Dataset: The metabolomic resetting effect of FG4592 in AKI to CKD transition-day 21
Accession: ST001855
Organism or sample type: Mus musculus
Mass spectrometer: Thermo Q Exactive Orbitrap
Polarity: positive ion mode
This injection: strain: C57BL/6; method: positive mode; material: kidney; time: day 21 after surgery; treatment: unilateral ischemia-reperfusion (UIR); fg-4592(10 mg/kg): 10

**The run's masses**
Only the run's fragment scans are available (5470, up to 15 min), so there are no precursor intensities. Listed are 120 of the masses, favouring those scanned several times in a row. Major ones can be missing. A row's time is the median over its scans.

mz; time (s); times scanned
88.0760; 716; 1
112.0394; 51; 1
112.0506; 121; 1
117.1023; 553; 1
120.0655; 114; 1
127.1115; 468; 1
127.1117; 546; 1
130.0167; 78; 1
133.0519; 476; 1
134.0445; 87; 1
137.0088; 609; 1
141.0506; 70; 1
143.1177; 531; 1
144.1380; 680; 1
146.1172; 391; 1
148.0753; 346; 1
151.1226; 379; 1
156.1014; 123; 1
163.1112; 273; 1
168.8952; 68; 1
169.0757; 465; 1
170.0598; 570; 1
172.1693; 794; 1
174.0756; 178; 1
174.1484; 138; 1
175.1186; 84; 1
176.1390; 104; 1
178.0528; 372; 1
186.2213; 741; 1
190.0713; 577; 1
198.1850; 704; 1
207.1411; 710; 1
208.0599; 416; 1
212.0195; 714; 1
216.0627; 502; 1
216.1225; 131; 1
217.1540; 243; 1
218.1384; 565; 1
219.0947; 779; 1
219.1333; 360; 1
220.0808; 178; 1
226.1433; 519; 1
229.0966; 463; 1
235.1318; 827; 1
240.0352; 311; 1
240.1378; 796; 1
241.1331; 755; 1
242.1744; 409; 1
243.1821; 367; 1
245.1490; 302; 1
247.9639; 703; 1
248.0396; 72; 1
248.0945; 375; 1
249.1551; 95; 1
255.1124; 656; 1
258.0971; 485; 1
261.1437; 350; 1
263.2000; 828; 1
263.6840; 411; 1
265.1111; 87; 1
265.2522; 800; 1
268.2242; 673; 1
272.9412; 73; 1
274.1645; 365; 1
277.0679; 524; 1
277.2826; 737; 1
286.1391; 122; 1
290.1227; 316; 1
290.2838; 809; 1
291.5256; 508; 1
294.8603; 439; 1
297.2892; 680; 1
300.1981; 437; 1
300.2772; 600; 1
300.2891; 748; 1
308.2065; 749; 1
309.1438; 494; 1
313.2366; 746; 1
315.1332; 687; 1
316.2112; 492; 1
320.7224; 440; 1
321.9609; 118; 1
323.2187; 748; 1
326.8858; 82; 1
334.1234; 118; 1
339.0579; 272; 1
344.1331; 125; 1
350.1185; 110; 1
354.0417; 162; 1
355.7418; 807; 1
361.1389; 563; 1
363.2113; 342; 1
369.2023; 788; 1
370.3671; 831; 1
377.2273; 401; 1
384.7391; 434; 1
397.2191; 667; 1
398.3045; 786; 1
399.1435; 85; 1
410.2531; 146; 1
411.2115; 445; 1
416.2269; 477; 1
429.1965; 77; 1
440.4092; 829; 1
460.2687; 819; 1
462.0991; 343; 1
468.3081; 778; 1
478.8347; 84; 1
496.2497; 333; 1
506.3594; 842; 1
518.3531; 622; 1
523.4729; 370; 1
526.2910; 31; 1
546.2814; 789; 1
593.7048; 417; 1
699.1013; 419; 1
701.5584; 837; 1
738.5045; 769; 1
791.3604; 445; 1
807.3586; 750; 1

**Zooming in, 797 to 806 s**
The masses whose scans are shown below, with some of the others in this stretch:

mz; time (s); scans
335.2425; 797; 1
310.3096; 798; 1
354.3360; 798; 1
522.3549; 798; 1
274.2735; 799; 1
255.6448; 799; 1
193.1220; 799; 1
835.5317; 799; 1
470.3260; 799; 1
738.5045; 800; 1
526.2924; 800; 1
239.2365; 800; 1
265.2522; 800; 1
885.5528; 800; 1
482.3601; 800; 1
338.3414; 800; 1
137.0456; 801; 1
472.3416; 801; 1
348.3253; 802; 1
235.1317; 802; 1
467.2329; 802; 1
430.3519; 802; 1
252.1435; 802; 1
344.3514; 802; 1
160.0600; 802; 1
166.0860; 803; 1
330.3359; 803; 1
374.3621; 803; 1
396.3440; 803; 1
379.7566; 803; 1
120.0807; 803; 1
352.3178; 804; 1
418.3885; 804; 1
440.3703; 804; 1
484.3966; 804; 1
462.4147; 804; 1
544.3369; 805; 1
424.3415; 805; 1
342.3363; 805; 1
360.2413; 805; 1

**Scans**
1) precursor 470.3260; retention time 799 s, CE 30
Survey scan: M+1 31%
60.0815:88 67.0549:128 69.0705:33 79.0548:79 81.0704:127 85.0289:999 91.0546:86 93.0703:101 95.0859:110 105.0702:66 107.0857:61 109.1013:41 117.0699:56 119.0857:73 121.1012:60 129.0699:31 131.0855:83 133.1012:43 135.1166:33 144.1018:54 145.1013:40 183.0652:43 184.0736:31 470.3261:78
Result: Ion formula C29H44NO4+; adduct and structure open. Likely class: Fatty Acyls.
Assigned peaks:
- 60.0815: C3H10N+
- 67.0549: C5H7+
- 79.0548: C6H7+
- 81.0704: C6H9+
- 85.0289: C4H5O2+
- 91.0546: C7H7+
- 93.0703: C7H9+
- 95.0859: C7H11+
- 105.0702: C8H9+
- 107.0857: C8H11+
- 109.1013: C8H13+
- 117.0699: C9H9+
- 119.0857: C9H11+
- 121.1012: C9H13+
- 131.0855: C10H11+
- 133.1012: C10H13+
- 144.1018: C7H14NO2+
- 145.1013: C11H13+
- 183.0652: C9H11O4+
- 470.3261: precursor

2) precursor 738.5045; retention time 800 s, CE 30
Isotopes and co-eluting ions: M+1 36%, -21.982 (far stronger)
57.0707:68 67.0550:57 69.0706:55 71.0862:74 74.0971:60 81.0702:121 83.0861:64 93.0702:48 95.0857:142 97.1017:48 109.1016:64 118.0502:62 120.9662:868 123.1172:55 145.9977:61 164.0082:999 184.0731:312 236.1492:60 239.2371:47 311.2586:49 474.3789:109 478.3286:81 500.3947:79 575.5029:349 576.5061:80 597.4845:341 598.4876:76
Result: Ion formula C39H74NNaO8P+; adduct and structure open. Likely class: Glycerophospholipids.
Assigned peaks:
- 57.0707: C4H9+
- 67.0550: C5H7+
- 69.0706: C5H9+
- 71.0862: C5H11+
- 74.0971: C4H12N+
- 81.0702: C6H9+
- 83.0861: C6H11+
- 93.0702: C7H9+
- 95.0857: C7H11+
- 97.1017: C7H13+
- 109.1016: C8H13+
- 118.0502: C4H8NO3+
- 123.1172: C9H15+
- 145.9977: C2H6NNaO3P+
- 164.0082: C2H8NNaO4P+
- 236.1492: C10H22NO5+
- 239.2371: C16H31O+
- 311.2586: C19H35O3+
- 597.4845: C37H66NaO4+

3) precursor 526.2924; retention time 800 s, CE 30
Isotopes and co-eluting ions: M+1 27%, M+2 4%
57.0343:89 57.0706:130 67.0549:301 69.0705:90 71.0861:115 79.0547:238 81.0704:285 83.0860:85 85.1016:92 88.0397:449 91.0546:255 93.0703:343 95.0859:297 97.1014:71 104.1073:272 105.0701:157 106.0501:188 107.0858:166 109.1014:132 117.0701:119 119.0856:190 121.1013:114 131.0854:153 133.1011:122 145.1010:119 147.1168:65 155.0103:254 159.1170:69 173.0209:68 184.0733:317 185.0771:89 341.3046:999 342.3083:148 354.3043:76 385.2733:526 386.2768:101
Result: Best ion formula, uncertain: C27H45NO7P+.
Assigned peaks:
- 57.0343: C3H5O+
- 57.0706: C4H9+
- 67.0549: C5H7+
- 69.0705: C5H9+
- 71.0861: C5H11+
- 79.0547: C6H7+
- 81.0704: C6H9+
- 83.0860: C6H11+
- 85.1016: C6H13+
- 88.0397: C3H6NO2+
- 91.0546: C7H7+
- 93.0703: C7H9+
- 95.0859: C7H11+
- 97.1014: C7H13+
- 104.1073: C5H14NO+
- 105.0701: C8H9+
- 106.0501: C3H8NO3+
- 107.0858: C8H11+
- 109.1014: C8H13+
- 117.0701: C9H9+
- 119.0856: C9H11+
- 121.1013: C9H13+
- 131.0854: C10H11+
- 133.1011: C10H13+
- 145.1010: C11H13+
- 147.1168: C11H15+
- 155.0103: C3H8O5P+
- 159.1170: C12H15+
- 173.0209: C3H10O6P+
- 184.0733: C5H15NO4P+
- 341.3046: C21H41O3+
- 385.2733: C25H37O3+

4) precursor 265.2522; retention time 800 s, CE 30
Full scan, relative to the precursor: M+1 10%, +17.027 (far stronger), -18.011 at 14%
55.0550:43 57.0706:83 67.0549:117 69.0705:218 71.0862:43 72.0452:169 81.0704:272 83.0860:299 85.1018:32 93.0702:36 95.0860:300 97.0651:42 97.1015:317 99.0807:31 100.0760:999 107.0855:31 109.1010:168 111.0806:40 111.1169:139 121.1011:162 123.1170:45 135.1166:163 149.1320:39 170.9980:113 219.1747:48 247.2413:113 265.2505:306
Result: Ion formula C18H33O+; adduct and structure open. Likely class: Fatty Acyls.
Assigned peaks:
- 55.0550: C4H7+
- 57.0706: C4H9+
- 67.0549: C5H7+
- 69.0705: C5H9+
- 71.0862: C5H11+
- 81.0704: C6H9+
- 83.0860: C6H11+
- 95.0860: C7H11+
- 97.0651: C6H9O+
- 97.1015: C7H13+
- 109.1010: C8H13+
- 111.1169: C8H15+
- 121.1011: C9H13+
- 123.1170: C9H15+
- 135.1166: C10H15+
- 247.2413: C18H31+
- 265.2505: precursor

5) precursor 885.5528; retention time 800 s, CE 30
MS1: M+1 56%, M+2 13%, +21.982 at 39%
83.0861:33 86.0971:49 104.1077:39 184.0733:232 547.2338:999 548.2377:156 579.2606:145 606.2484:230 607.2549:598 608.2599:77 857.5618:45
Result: Tentatively Pheophytin-b, C=Cc1c(C)c2cc3nc(c4c5[nH]c(cc6nc(cc1[nH]2)C(C=O)=C6CC)c(C)c5C(=O)C4C(=O)OC)C(CCC(=O)OCC=C(C)CCCC(C)CCCC(C)CCCC(C)C)C3C or a related isomer (C55H72N4O6, [M+H]+). Likely class: Tetrapyrroles and derivatives.
Assigned peaks:
- 86.0971: C5H12N+
- 547.2338: C33H31N4O4+
- 579.2606: C34H35N4O5+
- 606.2484: C35H34N4O6+•
- 607.2549: C35H35N4O6+
- 857.5618: C54H73N4O5+

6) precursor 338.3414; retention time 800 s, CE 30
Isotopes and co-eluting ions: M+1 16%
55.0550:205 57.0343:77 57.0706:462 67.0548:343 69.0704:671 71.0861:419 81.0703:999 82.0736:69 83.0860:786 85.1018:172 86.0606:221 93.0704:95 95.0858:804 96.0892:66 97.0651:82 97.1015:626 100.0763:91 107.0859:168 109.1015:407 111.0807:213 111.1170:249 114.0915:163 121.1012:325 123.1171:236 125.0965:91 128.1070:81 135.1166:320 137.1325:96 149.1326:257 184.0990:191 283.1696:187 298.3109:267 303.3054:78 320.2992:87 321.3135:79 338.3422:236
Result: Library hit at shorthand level: FA 22:1 amide | C22H43NO | [M+H]+. (fatty acid amide).
Assigned peaks:
- 55.0550: C4H7+
- 57.0343: C3H5O+
- 57.0706: C4H9+
- 67.0548: C5H7+
- 69.0704: C5H9+
- 71.0861: C5H11+
- 81.0703: C6H9+
- 83.0860: C6H11+
- 85.1018: C6H13+
- 86.0606: C4H8NO+
- 93.0704: C7H9+
- 95.0858: C7H11+
- 97.0651: C6H9O+
- 97.1015: C7H13+
- 100.0763: C5H10NO+
- 107.0859: C8H11+
- 109.1015: C8H13+
- 111.0807: C7H11O+
- 111.1170: C8H15+
- 114.0915: C6H12NO+
- 121.1012: C9H13+
- 123.1171: C9H15+
- 125.0965: C8H13O+
- 128.1070: C7H14NO+
- 135.1166: C10H15+
- 137.1325: C10H17+
- 149.1326: C11H17+
- 338.3422: precursor

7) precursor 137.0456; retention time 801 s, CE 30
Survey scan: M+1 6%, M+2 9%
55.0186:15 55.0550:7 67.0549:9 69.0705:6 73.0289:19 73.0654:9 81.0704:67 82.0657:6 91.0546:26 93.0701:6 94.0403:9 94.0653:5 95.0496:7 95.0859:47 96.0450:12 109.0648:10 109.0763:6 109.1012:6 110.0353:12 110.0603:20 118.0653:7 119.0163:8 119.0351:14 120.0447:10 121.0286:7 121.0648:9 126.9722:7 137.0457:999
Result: Ion formula C5H5N4O+; adduct and structure open.

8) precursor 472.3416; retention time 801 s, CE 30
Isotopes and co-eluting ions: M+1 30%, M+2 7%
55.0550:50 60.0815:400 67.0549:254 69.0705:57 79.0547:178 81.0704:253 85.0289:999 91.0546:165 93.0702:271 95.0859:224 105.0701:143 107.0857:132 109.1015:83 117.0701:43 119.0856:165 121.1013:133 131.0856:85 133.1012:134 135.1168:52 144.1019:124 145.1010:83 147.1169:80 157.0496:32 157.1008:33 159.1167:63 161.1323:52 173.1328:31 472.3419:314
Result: Ion formula C29H46NO4+; adduct and structure open. Likely class: Fatty Acyls.
Assigned peaks:
- 55.0550: C4H7+
- 60.0815: C3H10N+
- 67.0549: C5H7+
- 69.0705: C5H9+
- 79.0547: C6H7+
- 81.0704: C6H9+
- 85.0289: C4H5O2+
- 91.0546: C7H7+
- 93.0702: C7H9+
- 95.0859: C7H11+
- 105.0701: C8H9+
- 107.0857: C8H11+
- 109.1015: C8H13+
- 117.0701: C9H9+
- 119.0856: C9H11+
- 121.1013: C9H13+
- 131.0856: C10H11+
- 133.1012: C10H13+
- 135.1168: C10H15+
- 144.1019: C7H14NO2+
- 145.1010: C11H13+
- 147.1169: C11H15+
- 159.1167: C12H15+
- 161.1323: C12H17+
- 472.3419: precursor

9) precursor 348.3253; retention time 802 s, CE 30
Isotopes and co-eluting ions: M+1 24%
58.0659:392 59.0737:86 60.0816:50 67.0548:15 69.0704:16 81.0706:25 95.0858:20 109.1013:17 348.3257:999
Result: Ion formula C23H42NO+; adduct and structure open.
Assigned peaks:
- 58.0659: C3H8N+
- 60.0816: C3H10N+
- 69.0704: C5H9+
- 81.0706: C6H9+
- 95.0858: C7H11+
- 109.1013: C8H13+
- 348.3257: precursor

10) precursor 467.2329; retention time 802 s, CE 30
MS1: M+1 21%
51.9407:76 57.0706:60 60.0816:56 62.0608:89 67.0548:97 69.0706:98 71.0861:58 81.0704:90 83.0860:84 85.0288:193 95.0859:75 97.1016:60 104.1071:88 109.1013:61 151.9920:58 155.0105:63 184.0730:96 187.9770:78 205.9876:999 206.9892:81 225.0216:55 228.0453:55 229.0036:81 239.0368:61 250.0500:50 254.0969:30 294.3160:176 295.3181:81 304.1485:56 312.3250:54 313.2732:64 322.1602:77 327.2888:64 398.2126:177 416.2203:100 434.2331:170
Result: Low-mass fragments fit 109.1013 C8H13+, 104.1071 C5H14NO+, 97.1016 C7H13+, 95.0859 C7H11+, 85.0288 C4H5O2+, 83.0860 C6H11+, 81.0704 C6H9+, 71.0861 C5H11+, 69.0706 C5H9+, 67.0548 C5H7+. Often a marker: 85.0288 (the acylcarnitine marker); isomers are possible.

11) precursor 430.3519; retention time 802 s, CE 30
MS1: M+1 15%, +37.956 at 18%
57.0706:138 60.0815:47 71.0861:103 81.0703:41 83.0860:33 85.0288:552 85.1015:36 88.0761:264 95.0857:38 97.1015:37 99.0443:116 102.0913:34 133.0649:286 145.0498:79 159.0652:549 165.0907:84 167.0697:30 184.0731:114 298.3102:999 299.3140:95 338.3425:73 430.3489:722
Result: [M+H]+ of CAR 17:0;O, C24H47NO5 (rule-based lipid annotation).
Assigned peaks:
- 57.0706: C4H9+
- 60.0815: C3H10N+
- 71.0861: C5H11+
- 81.0703: C6H9+
- 85.0288: C4H5O2+
- 88.0761: C4H10NO+
- 99.0443: C5H7O2+
- 133.0649: C9H9O+
- 145.0498: C6H9O4+
- 159.0652: C7H11O4+
- 165.0907: C10H13O2+
- 298.3102: C19H40NO+
- 338.3425: C22H44NO+
- 430.3489: precursor

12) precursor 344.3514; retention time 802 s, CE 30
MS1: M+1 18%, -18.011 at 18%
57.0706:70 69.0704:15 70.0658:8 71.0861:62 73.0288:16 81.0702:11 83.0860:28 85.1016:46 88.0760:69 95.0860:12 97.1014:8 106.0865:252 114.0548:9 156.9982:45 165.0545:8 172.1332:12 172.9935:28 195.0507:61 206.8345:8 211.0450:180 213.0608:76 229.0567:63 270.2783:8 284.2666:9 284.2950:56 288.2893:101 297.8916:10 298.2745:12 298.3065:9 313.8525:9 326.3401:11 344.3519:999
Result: Best ion formula, uncertain: C21H46NO2+.
Assigned peaks:
- 57.0706: C4H9+
- 69.0704: C5H9+
- 71.0861: C5H11+
- 73.0288: C3H5O2+
- 81.0702: C6H9+
- 83.0860: C6H11+
- 85.1016: C6H13+
- 95.0860: C7H11+
- 284.2950: C18H38NO+
- 288.2893: C17H38NO2+
- 344.3519: precursor

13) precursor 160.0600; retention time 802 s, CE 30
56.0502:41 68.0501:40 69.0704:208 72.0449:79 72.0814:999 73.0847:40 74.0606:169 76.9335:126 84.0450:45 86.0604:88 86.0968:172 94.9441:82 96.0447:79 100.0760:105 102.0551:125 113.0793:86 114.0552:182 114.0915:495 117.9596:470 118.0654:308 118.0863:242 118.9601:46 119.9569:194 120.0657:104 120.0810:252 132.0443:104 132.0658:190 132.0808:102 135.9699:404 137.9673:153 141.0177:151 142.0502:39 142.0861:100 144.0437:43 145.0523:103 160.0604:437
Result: Best ion formula, uncertain: C6H10NO4+. The spectrum may be mixed.

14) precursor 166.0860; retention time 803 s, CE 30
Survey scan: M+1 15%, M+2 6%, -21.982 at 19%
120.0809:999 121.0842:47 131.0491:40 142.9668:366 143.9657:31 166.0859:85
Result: Ion formula C9H12NO2+; adduct and structure open. Likely class: Carboxylic acids and derivatives. A better scan would help confirm this.
Assigned peaks:
- 120.0809: C8H10N+
- 131.0491: C9H7O+
- 166.0859: precursor

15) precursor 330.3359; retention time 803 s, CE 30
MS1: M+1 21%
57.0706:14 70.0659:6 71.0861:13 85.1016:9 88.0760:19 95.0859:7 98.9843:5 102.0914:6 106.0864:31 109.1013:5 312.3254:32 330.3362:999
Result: Ion formula C20H44NO2+; adduct and structure open.
Assigned peaks:
- 57.0706: C4H9+
- 71.0861: C5H11+
- 85.1016: C6H13+
- 95.0859: C7H11+
- 109.1013: C8H13+
- 312.3254: C20H42NO+
- 330.3362: precursor

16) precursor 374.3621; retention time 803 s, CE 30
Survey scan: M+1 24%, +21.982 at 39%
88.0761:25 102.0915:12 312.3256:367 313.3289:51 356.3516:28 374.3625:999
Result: [M+H]+ of C22H47NO3; probably 2-[hexadecyl-[2-(2-hydroxyethoxy)ethyl]amino]ethanol, CCCCCCCCCCCCCCCCN(CCO)CCOCCO or a near isomer. Likely class: Organonitrogen compounds.
Assigned peaks:
- 88.0761: C4H10NO+
- 312.3256: C20H42NO+
- 356.3516: C22H46NO2+
- 374.3625: precursor

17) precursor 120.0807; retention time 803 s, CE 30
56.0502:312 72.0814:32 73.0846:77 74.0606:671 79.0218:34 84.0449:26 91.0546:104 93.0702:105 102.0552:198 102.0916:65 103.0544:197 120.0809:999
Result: Ion formula C8H10N+; adduct and structure open. The spectrum may be mixed.

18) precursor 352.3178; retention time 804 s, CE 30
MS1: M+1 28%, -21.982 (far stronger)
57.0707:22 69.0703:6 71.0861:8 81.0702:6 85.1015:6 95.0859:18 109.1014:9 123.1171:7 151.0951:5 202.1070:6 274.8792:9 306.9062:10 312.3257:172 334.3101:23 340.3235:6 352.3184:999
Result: Ion formula C20H43NNaO2+; adduct and structure open. Another ion of the same compound would help confirm this.
Assigned peaks:
- 57.0707: C4H9+
- 71.0861: C5H11+
- 95.0859: C7H11+
- 109.1014: C8H13+
- 123.1171: C9H15+
- 312.3257: C20H42NO+
- 352.3184: precursor

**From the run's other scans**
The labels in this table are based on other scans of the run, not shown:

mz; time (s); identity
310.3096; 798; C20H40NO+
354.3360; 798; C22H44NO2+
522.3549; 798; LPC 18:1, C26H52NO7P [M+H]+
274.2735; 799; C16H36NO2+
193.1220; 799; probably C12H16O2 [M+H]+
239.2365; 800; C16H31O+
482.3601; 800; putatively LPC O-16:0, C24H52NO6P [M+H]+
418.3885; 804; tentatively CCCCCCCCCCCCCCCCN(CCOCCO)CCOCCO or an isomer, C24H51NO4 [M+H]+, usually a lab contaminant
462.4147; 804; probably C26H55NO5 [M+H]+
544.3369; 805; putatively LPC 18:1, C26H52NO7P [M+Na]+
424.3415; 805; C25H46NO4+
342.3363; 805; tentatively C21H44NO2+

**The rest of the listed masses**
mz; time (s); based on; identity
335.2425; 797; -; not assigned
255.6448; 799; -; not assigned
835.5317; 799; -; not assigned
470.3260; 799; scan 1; C29H44NO4+
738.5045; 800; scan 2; C39H74NNaO8P+
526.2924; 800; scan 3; tentatively C27H45NO7P+
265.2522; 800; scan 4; C18H33O+
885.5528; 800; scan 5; tentatively Pheophytin-b or an isomer, C55H72N4O6 [M+H]+
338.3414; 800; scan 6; putatively FA 22:1 amide, C22H43NO [M+H]+, usually a lab contaminant
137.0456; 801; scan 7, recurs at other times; probably C5H5N4O+ (perhaps background, or a peak's tail)
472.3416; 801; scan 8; C29H46NO4+
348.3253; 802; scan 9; C23H42NO+
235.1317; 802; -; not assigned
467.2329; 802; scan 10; not assigned
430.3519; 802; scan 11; CAR 17:0;O, C24H47NO5 [M+H]+
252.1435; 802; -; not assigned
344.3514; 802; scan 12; tentatively C21H46NO2+
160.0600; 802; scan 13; tentatively C6H10NO4+ (the spectrum may be mixed)
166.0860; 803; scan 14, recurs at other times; probably C9H12NO2+ (perhaps background, or a peak's tail)
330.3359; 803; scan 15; C20H44NO2+
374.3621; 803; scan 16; likely 2-[hexadecyl-[2-(2-hydroxyethoxy)ethyl]amino]ethanol or an isomer, C22H47NO3 [M+H]+, usually a lab contaminant
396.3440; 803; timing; probably [M+Na]+ of the molecule that gives 374.3621 (C22H47NO3), usually a lab contaminant
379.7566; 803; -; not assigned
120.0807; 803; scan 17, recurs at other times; probably C8H10N+ (the spectrum may be mixed) (perhaps background, or a peak's tail)
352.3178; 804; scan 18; probably C20H43NNaO2+
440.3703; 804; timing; probably [M+Na]+ of the molecule that gives 418.3885 (tentatively CCCCCCCCCCCCCCCCN(CCOCCO)CCOCCO or an isomer), usually a lab contaminant
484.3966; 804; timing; probably [M+Na]+ of the molecule that gives 462.4147 (C26H55NO5)
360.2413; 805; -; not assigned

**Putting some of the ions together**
- At 803 s, 2 masses probably come from one molecule, likely 2-[hexadecyl-[2-(2-hydroxyethoxy)ethyl]amino]ethanol or an isomer (C22H47NO3), usually a lab contaminant: 374.3621 [M+H]+ and 396.3440 [M+Na]+.
- At 804 s, 2 masses probably come from one molecule, tentatively CCCCCCCCCCCCCCCCN(CCOCCO)CCOCCO or an isomer (C24H51NO4), usually a lab contaminant: 418.3885 [M+H]+ and 440.3703 [M+Na]+.
- At 804 s, 2 masses probably come from one molecule, C26H55NO5: 462.4147 [M+H]+ and 484.3966 [M+Na]+.